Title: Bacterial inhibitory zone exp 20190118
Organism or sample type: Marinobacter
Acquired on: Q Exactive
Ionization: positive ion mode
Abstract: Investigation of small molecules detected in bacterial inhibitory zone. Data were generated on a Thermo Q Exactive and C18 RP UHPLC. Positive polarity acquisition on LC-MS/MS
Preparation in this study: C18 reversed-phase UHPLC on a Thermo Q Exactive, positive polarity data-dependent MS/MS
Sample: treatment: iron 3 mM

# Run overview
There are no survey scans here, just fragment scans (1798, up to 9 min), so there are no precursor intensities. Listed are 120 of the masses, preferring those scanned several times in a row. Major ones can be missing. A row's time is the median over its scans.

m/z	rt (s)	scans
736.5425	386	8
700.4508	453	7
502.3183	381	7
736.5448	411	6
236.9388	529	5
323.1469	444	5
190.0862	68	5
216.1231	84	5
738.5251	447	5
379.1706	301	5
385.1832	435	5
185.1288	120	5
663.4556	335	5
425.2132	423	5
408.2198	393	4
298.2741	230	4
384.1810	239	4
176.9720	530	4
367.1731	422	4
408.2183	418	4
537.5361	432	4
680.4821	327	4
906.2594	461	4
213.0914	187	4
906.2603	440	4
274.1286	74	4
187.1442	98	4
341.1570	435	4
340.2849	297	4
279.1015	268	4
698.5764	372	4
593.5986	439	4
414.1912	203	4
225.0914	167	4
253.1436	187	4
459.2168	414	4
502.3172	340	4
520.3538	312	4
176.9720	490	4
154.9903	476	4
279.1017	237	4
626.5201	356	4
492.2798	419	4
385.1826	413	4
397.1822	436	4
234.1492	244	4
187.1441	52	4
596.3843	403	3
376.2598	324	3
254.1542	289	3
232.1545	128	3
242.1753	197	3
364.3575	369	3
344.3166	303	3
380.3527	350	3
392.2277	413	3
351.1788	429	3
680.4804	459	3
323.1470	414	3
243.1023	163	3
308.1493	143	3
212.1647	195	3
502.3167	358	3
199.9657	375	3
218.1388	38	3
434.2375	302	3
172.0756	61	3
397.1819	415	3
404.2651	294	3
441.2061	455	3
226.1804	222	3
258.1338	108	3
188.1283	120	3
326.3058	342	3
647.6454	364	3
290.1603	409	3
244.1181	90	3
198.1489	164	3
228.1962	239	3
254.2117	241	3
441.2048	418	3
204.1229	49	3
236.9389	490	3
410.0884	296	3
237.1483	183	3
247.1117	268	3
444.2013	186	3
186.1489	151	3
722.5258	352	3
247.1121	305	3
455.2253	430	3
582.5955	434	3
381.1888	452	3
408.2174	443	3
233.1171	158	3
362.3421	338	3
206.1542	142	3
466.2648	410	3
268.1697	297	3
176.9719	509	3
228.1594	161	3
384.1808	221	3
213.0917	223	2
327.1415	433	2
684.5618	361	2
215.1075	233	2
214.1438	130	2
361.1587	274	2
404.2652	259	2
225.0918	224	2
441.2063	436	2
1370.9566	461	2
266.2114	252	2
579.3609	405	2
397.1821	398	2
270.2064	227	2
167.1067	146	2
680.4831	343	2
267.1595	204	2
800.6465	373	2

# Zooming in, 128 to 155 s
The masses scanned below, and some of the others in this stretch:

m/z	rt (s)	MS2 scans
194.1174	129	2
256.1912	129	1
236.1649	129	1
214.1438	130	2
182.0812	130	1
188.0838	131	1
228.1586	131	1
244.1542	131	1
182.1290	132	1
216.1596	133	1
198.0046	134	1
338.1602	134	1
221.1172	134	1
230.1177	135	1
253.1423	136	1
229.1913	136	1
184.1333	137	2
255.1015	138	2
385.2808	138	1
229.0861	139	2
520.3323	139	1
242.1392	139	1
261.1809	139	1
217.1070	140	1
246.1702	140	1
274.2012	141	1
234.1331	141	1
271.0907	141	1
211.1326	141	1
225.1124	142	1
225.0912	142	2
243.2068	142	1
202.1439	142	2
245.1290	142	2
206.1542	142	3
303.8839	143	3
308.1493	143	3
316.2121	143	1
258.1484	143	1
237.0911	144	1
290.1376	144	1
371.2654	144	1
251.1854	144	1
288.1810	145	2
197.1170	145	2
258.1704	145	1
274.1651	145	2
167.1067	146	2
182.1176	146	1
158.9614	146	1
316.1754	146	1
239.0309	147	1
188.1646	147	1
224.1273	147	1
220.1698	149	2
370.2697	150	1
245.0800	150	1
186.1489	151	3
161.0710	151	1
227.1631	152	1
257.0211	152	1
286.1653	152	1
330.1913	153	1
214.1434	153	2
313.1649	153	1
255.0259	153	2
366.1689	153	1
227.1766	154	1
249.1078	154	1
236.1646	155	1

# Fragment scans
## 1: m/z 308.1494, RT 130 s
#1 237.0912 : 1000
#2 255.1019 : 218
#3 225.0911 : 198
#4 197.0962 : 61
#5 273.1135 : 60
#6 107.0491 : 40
Ion formula C16H22NO5+; adduct and structure open. Confidence 1.00.

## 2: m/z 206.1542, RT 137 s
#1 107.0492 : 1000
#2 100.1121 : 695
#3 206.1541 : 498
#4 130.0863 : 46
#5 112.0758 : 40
Ion C13H20NO+, likely [M+H]+ of C13H19NO; structure open. Confidence 0.98. Class: Phenols.
Candidates for C13H19NO [M+H]+, with the chance of each: 0.46 2-[(cyclohexylamino)methyl]phenol, Oc1ccccc1CNC1CCCCC1; 0.54 other

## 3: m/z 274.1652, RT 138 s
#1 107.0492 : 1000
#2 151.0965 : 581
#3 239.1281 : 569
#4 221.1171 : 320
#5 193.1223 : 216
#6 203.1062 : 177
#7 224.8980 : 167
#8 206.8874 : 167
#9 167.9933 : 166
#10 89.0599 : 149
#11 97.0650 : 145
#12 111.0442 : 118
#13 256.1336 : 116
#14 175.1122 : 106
Mass differences fit H2O + NH3 to 239.1281. Ion C13H24NO5+, likely [M+NH4]+ of C13H20O5; structure open. Confidence 0.88.

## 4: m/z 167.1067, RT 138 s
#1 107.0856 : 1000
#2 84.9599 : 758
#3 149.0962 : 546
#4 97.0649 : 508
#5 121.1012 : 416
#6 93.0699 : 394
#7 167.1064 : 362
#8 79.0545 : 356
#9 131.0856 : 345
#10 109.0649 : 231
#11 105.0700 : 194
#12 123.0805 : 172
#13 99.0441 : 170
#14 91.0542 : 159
Ion formula C10H15O2+; adduct and structure open. Confidence 1.00.

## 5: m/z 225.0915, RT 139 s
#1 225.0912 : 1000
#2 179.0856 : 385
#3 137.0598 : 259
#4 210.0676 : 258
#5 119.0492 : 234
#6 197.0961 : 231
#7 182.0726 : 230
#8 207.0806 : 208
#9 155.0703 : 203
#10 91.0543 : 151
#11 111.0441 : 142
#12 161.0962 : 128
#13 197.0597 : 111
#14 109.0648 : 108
Ion formula C15H13O2+; adduct and structure open. Confidence 1.00.

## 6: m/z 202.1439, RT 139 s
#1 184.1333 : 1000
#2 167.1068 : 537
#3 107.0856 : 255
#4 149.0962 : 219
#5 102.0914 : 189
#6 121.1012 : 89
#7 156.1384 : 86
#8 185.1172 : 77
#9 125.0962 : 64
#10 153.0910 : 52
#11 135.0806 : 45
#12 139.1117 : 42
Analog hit: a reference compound | NCC1(CC(=O)O)CC2CCC2C1 | [M+H]+ | delta +18.0106 | +H2O. That gives C10H20NO3+. Treat the relationship as a lead only.

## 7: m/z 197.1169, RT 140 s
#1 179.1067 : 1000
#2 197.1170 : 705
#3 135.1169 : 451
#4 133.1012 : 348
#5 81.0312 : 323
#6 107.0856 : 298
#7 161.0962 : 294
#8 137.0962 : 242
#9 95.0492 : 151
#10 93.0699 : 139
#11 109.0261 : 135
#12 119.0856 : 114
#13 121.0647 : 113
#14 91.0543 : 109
C11H16O3, [M+H]+: Loliolide or an isomer (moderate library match). CC1(C)CC(O)CC2(C)OC(=O)C=C12. Class: Organoheterocyclic compounds / Benzofurans.

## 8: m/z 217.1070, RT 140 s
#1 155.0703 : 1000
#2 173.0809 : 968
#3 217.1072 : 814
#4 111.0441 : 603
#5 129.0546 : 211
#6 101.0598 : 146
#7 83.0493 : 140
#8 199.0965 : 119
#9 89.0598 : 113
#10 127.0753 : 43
Ion formula C10H17O5+; adduct and structure open. Confidence 0.99.

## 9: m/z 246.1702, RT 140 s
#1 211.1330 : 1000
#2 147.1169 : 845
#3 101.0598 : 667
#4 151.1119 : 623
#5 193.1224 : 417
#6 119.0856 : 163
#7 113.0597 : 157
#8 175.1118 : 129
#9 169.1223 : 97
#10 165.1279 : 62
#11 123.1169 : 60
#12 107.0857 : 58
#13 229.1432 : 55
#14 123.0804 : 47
Ion formula C12H24NO4+; adduct and structure open. Confidence 1.00.

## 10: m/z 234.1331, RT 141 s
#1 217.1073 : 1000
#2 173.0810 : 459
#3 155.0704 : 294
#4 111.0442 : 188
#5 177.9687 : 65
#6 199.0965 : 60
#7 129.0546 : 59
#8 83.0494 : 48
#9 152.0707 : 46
Ion formula C10H20NO5+; adduct and structure open. Confidence 1.00.

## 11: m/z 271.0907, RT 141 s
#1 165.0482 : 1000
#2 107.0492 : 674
Ion C15H15N2OS+, likely [M+H]+ of C15H14N2OS; structure open. Confidence 0.96.

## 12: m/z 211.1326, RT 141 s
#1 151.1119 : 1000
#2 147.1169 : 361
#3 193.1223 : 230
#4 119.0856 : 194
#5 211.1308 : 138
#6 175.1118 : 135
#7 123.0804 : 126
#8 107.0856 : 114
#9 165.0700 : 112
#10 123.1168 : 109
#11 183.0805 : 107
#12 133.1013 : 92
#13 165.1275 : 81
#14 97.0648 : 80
Ion formula C12H19O3+; adduct and structure open. Confidence 1.00.

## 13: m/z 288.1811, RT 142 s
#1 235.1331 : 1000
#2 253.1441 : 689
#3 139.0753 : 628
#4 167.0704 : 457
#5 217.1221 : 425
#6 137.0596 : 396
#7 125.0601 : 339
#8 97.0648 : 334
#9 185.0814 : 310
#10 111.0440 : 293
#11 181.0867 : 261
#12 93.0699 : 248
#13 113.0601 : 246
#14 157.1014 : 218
Ion C14H26NO5+, likely [M+NH4]+ of C14H22O5; structure open. Confidence 0.99.

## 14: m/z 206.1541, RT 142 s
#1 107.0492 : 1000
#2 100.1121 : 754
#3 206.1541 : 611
Ion C13H20NO+, likely [M+H]+ of C13H19NO; structure open. Confidence 0.98. Class: Phenols.
Candidates for C13H19NO [M+H]+, with the chance of each: 0.46 2-[(cyclohexylamino)methyl]phenol, Oc1ccccc1CNC1CCCCC1; 0.54 other

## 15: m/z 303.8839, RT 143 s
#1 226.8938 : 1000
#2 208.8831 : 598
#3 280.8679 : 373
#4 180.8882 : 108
Reads as inorganic or metal-containing ion. Confidence 0.80.

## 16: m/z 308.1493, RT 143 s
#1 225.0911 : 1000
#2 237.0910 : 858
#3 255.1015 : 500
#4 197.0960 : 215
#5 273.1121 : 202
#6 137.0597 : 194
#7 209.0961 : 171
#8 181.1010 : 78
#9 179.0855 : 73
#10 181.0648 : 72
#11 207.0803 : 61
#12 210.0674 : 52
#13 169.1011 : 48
Ion formula C16H22NO5+; adduct and structure open. Confidence 1.00.
Candidates for C16H18O5 [M+NH4]+, with the chance of each: 0.13 OCc1cc(Cc2cc(CO)c(O)c(CO)c2)ccc1O; 0.08 OCc1cc(Cc2cccc(CO)c2O)cc(CO)c1O; 0.08 OCc1cc(CO)c(O)c(Cc2cccc(CO)c2O)c1; 0.03 OCc1cccc(Oc2cccc(CO)c2CO)c1CO; 0.68 other

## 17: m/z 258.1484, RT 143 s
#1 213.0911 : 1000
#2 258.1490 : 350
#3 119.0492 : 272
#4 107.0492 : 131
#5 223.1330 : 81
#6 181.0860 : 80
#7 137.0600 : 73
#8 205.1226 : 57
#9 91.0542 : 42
Ion formula C16H20NO2+; adduct and structure open. Confidence 1.00.

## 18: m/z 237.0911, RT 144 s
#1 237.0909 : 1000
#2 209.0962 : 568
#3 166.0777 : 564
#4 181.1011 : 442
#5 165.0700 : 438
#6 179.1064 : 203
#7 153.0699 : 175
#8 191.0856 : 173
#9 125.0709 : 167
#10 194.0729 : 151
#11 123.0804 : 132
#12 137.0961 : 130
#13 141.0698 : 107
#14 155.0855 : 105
Ion formula C16H13O2+; adduct and structure open. Possibly formed in the source. Confidence 1.00.

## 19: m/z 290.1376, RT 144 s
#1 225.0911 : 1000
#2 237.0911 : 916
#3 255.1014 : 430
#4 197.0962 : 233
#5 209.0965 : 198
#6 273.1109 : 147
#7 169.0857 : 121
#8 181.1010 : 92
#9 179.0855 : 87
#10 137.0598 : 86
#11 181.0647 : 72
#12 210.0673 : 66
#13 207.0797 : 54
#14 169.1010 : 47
Probably not a sample metabolite as such: calcium adduct ion, CaC10H27O5Na+. Confidence 0.50.

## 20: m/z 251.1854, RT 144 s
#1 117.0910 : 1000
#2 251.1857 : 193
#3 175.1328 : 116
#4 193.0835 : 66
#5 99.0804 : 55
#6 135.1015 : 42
Ion C12H27O5+, likely [M+H]+ of C12H26O5; structure open. Confidence 0.98. Class: Organooxygen compounds.
Candidates for C12H26O5 [M+H]+, with the chance of each: 0.29 CC(O)COCC(C)OC(C)COCC(C)O; 0.18 Tetrapropylene glycol, CC(O)COC(C)COC(C)COC(C)CO; 0.17 CC(O)COC(C)COCC(C)OCC(C)O; 0.09 1-[2-[2-(2-hydroxypropoxy)propoxy]propoxy]propan-2-ol, CC(O)COCC(C)OCC(C)OCC(C)O; 0.09 3-[3-[3-(3-hydroxypropoxy)propoxy]propoxy]propan-1-ol, OCCCOCCCOCCCOCCCO; 0.18 other

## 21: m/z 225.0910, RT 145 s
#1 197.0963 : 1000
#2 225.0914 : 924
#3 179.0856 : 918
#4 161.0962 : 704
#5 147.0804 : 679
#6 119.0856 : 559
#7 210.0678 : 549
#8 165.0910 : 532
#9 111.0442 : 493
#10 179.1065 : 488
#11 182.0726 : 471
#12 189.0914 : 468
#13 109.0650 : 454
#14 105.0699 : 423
Ion formula C15H13O2+; adduct and structure open. Confidence 1.00.

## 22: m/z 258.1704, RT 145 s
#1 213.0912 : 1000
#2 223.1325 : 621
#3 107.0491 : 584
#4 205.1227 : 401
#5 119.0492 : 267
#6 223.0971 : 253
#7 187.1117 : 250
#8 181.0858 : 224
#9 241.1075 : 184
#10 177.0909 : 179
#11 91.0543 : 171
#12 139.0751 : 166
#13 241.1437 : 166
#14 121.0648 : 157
Mass differences fit NH3 to 241.1437, H2O + NH3 to 223.1325. Ion formula C13H24NO4+; adduct and structure open. Confidence 0.96.

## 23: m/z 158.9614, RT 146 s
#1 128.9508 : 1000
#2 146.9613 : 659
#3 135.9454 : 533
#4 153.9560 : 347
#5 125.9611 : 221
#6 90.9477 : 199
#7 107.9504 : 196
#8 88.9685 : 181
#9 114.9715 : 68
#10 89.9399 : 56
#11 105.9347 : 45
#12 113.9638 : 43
Reads as salt cluster ion. Confidence 0.80.

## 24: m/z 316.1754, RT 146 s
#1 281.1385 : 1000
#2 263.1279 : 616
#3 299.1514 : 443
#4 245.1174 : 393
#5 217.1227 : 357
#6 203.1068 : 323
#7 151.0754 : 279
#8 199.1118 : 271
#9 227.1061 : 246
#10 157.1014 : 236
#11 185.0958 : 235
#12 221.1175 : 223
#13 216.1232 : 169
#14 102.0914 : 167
Ion C15H26NO6+, likely [M+NH4]+ of C15H22O6; structure open. Confidence 0.99.

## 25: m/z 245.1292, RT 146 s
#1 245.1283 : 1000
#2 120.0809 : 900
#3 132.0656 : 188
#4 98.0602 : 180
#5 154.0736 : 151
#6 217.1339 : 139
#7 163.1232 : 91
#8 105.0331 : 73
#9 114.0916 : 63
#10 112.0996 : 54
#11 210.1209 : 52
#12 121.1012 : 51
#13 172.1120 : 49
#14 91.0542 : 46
Mass differences fit CO to 217.1339. Likely cyclo(L-Phe-D-Pro), O=C1NC(Cc2ccccc2)C(=O)N2CCCC12 or a close isomer (C14H16N2O2, [M+H]+). Confidence 0.78.

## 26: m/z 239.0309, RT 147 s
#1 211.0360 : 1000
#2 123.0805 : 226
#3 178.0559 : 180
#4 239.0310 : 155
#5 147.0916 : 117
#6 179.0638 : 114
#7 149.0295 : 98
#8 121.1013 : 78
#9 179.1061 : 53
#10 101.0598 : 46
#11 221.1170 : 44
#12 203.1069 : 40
Mass differences fit CO to 211.0360. Ranked ion formulas (unconfirmed): C10H11N2OS2+ 0.88. If right, neutral C10H10N2OS2, [M+H]+. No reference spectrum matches.

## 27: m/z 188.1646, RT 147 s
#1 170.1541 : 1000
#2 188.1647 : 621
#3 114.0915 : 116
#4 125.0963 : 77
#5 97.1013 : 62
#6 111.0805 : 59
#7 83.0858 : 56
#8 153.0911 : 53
Ion C10H22NO2+, likely [M+H]+ of C10H21NO2; structure open. Confidence 0.82.

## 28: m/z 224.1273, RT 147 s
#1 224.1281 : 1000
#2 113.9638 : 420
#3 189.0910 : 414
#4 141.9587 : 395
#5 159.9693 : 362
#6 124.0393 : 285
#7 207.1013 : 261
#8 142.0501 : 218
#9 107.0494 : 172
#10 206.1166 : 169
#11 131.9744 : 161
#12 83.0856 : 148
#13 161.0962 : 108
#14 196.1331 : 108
Mass differences fit NH3 to 207.1013, H2O to 206.1166, CO to 196.1331, H2O + NH3 to 189.0910. Ion formula probably C12H18NO3+. This spectrum alone may not be enough to confirm it. Confidence 0.55.

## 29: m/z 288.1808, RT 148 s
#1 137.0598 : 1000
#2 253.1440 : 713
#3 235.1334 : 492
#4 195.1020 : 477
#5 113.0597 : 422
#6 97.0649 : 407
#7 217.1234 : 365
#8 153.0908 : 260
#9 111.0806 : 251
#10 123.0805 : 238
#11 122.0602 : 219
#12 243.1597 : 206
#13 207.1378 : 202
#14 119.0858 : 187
Ion formula C14H26NO5+; adduct and structure open. Confidence 0.99.

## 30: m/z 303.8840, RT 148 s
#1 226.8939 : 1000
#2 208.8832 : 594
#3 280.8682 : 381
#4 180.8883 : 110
Reads as inorganic or metal-containing ion. Confidence 0.80.

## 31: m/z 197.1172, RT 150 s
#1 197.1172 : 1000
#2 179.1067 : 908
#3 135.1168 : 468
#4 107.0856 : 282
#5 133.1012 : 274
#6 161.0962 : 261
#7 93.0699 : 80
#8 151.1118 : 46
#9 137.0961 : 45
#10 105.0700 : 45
[M+H]+, C11H16O3, CC1(C)CC(O)CC2(C)OC(=O)C=C12, Loliolide [level 2]. (Organoheterocyclic compounds / Benzofurans)

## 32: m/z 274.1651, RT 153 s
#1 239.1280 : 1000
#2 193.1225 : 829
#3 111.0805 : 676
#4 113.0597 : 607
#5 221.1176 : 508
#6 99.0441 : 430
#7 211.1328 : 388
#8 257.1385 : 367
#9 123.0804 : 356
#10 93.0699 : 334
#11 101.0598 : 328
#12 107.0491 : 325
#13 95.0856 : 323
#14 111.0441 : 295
Ion formula C13H24NO5+; adduct and structure open. Confidence 1.00.

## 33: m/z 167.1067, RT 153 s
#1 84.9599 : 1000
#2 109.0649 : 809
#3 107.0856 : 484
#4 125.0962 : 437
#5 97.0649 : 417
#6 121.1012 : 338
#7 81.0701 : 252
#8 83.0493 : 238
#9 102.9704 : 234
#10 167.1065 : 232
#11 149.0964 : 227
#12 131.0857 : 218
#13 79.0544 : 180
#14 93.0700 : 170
Mass differences fit H2O to 149.0964, C2H2O to 125.0962, CH2O2 to 121.1012, C2H4O2 to 107.0856. Ion C10H15O2+, likely [M+H]+ of C10H14O2; structure open. Confidence 0.82.

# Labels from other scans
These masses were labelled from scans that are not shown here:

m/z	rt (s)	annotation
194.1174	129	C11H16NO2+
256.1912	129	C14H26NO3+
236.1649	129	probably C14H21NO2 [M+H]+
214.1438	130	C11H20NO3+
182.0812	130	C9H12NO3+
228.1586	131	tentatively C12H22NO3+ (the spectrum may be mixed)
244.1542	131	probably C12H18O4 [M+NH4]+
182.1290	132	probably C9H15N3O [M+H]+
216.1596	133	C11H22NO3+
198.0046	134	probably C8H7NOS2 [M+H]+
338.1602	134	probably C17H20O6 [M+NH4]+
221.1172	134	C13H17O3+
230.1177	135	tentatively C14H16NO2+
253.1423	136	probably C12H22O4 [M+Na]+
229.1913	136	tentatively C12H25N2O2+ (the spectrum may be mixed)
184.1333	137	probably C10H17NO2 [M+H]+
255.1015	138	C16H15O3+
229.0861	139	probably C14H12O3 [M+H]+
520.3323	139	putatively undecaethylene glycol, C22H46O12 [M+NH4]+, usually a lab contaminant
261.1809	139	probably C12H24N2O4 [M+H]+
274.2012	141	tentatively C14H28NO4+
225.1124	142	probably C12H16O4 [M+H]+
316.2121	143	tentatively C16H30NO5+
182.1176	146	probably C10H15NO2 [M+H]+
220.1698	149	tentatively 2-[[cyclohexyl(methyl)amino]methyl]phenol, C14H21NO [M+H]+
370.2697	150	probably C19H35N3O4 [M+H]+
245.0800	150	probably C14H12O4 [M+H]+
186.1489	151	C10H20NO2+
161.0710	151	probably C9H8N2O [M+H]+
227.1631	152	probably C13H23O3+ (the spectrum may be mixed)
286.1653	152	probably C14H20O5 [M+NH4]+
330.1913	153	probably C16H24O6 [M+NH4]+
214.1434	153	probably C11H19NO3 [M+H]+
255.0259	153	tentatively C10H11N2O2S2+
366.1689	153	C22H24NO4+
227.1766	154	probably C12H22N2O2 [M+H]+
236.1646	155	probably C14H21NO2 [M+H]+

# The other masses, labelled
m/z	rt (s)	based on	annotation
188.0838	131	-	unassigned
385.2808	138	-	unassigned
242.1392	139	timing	probably [M+NH4]+ of the molecule that gives 225.1124 (C12H16O4)
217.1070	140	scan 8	C10H17O5+
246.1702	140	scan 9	C12H24NO4+
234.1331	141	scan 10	C10H20NO5+
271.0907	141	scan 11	probably C15H14N2OS [M+H]+
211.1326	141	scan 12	C12H19O3+
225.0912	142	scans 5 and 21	C15H13O2+
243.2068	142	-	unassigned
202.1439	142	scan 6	C10H20NO3+
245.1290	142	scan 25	likely cyclo(L-Phe-D-Pro) or an isomer, C14H16N2O2 [M+H]+
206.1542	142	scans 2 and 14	probably C13H19NO [M+H]+
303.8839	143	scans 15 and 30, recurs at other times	probably an inorganic or metal-containing ion (perhaps background, or a peak's tail)
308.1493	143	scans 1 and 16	C16H22NO5+
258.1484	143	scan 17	C16H20NO2+
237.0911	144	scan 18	C16H13O2+
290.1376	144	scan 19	probably a calcium adduct ion
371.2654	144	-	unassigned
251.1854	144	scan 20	probably C12H26O5 [M+H]+
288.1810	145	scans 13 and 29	probably C14H22O5 [M+NH4]+
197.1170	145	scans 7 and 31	putatively Loliolide, C11H16O3 [M+H]+
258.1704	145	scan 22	C13H24NO4+
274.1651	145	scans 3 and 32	probably C13H20O5 [M+NH4]+
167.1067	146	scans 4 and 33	probably C10H14O2 [M+H]+
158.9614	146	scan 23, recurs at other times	probably a salt cluster ion (perhaps background, or a peak's tail)
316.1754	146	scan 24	probably C15H22O6 [M+NH4]+
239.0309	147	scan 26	unassigned
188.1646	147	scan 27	probably C10H21NO2 [M+H]+
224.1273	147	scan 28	tentatively C12H18NO3+
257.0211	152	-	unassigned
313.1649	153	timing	probably [M+H]+ of the molecule that gives 330.1913 (C16H24O6)
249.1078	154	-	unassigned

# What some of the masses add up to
- At 142 s, 2 masses probably come from one molecule, C12H16O4: 225.1124 [M+H]+ and 242.1392 [M+NH4]+.
- At 153 s, 2 masses probably come from one molecule, C16H24O6: 330.1913 [M+NH4]+ and 313.1649 [M+H]+.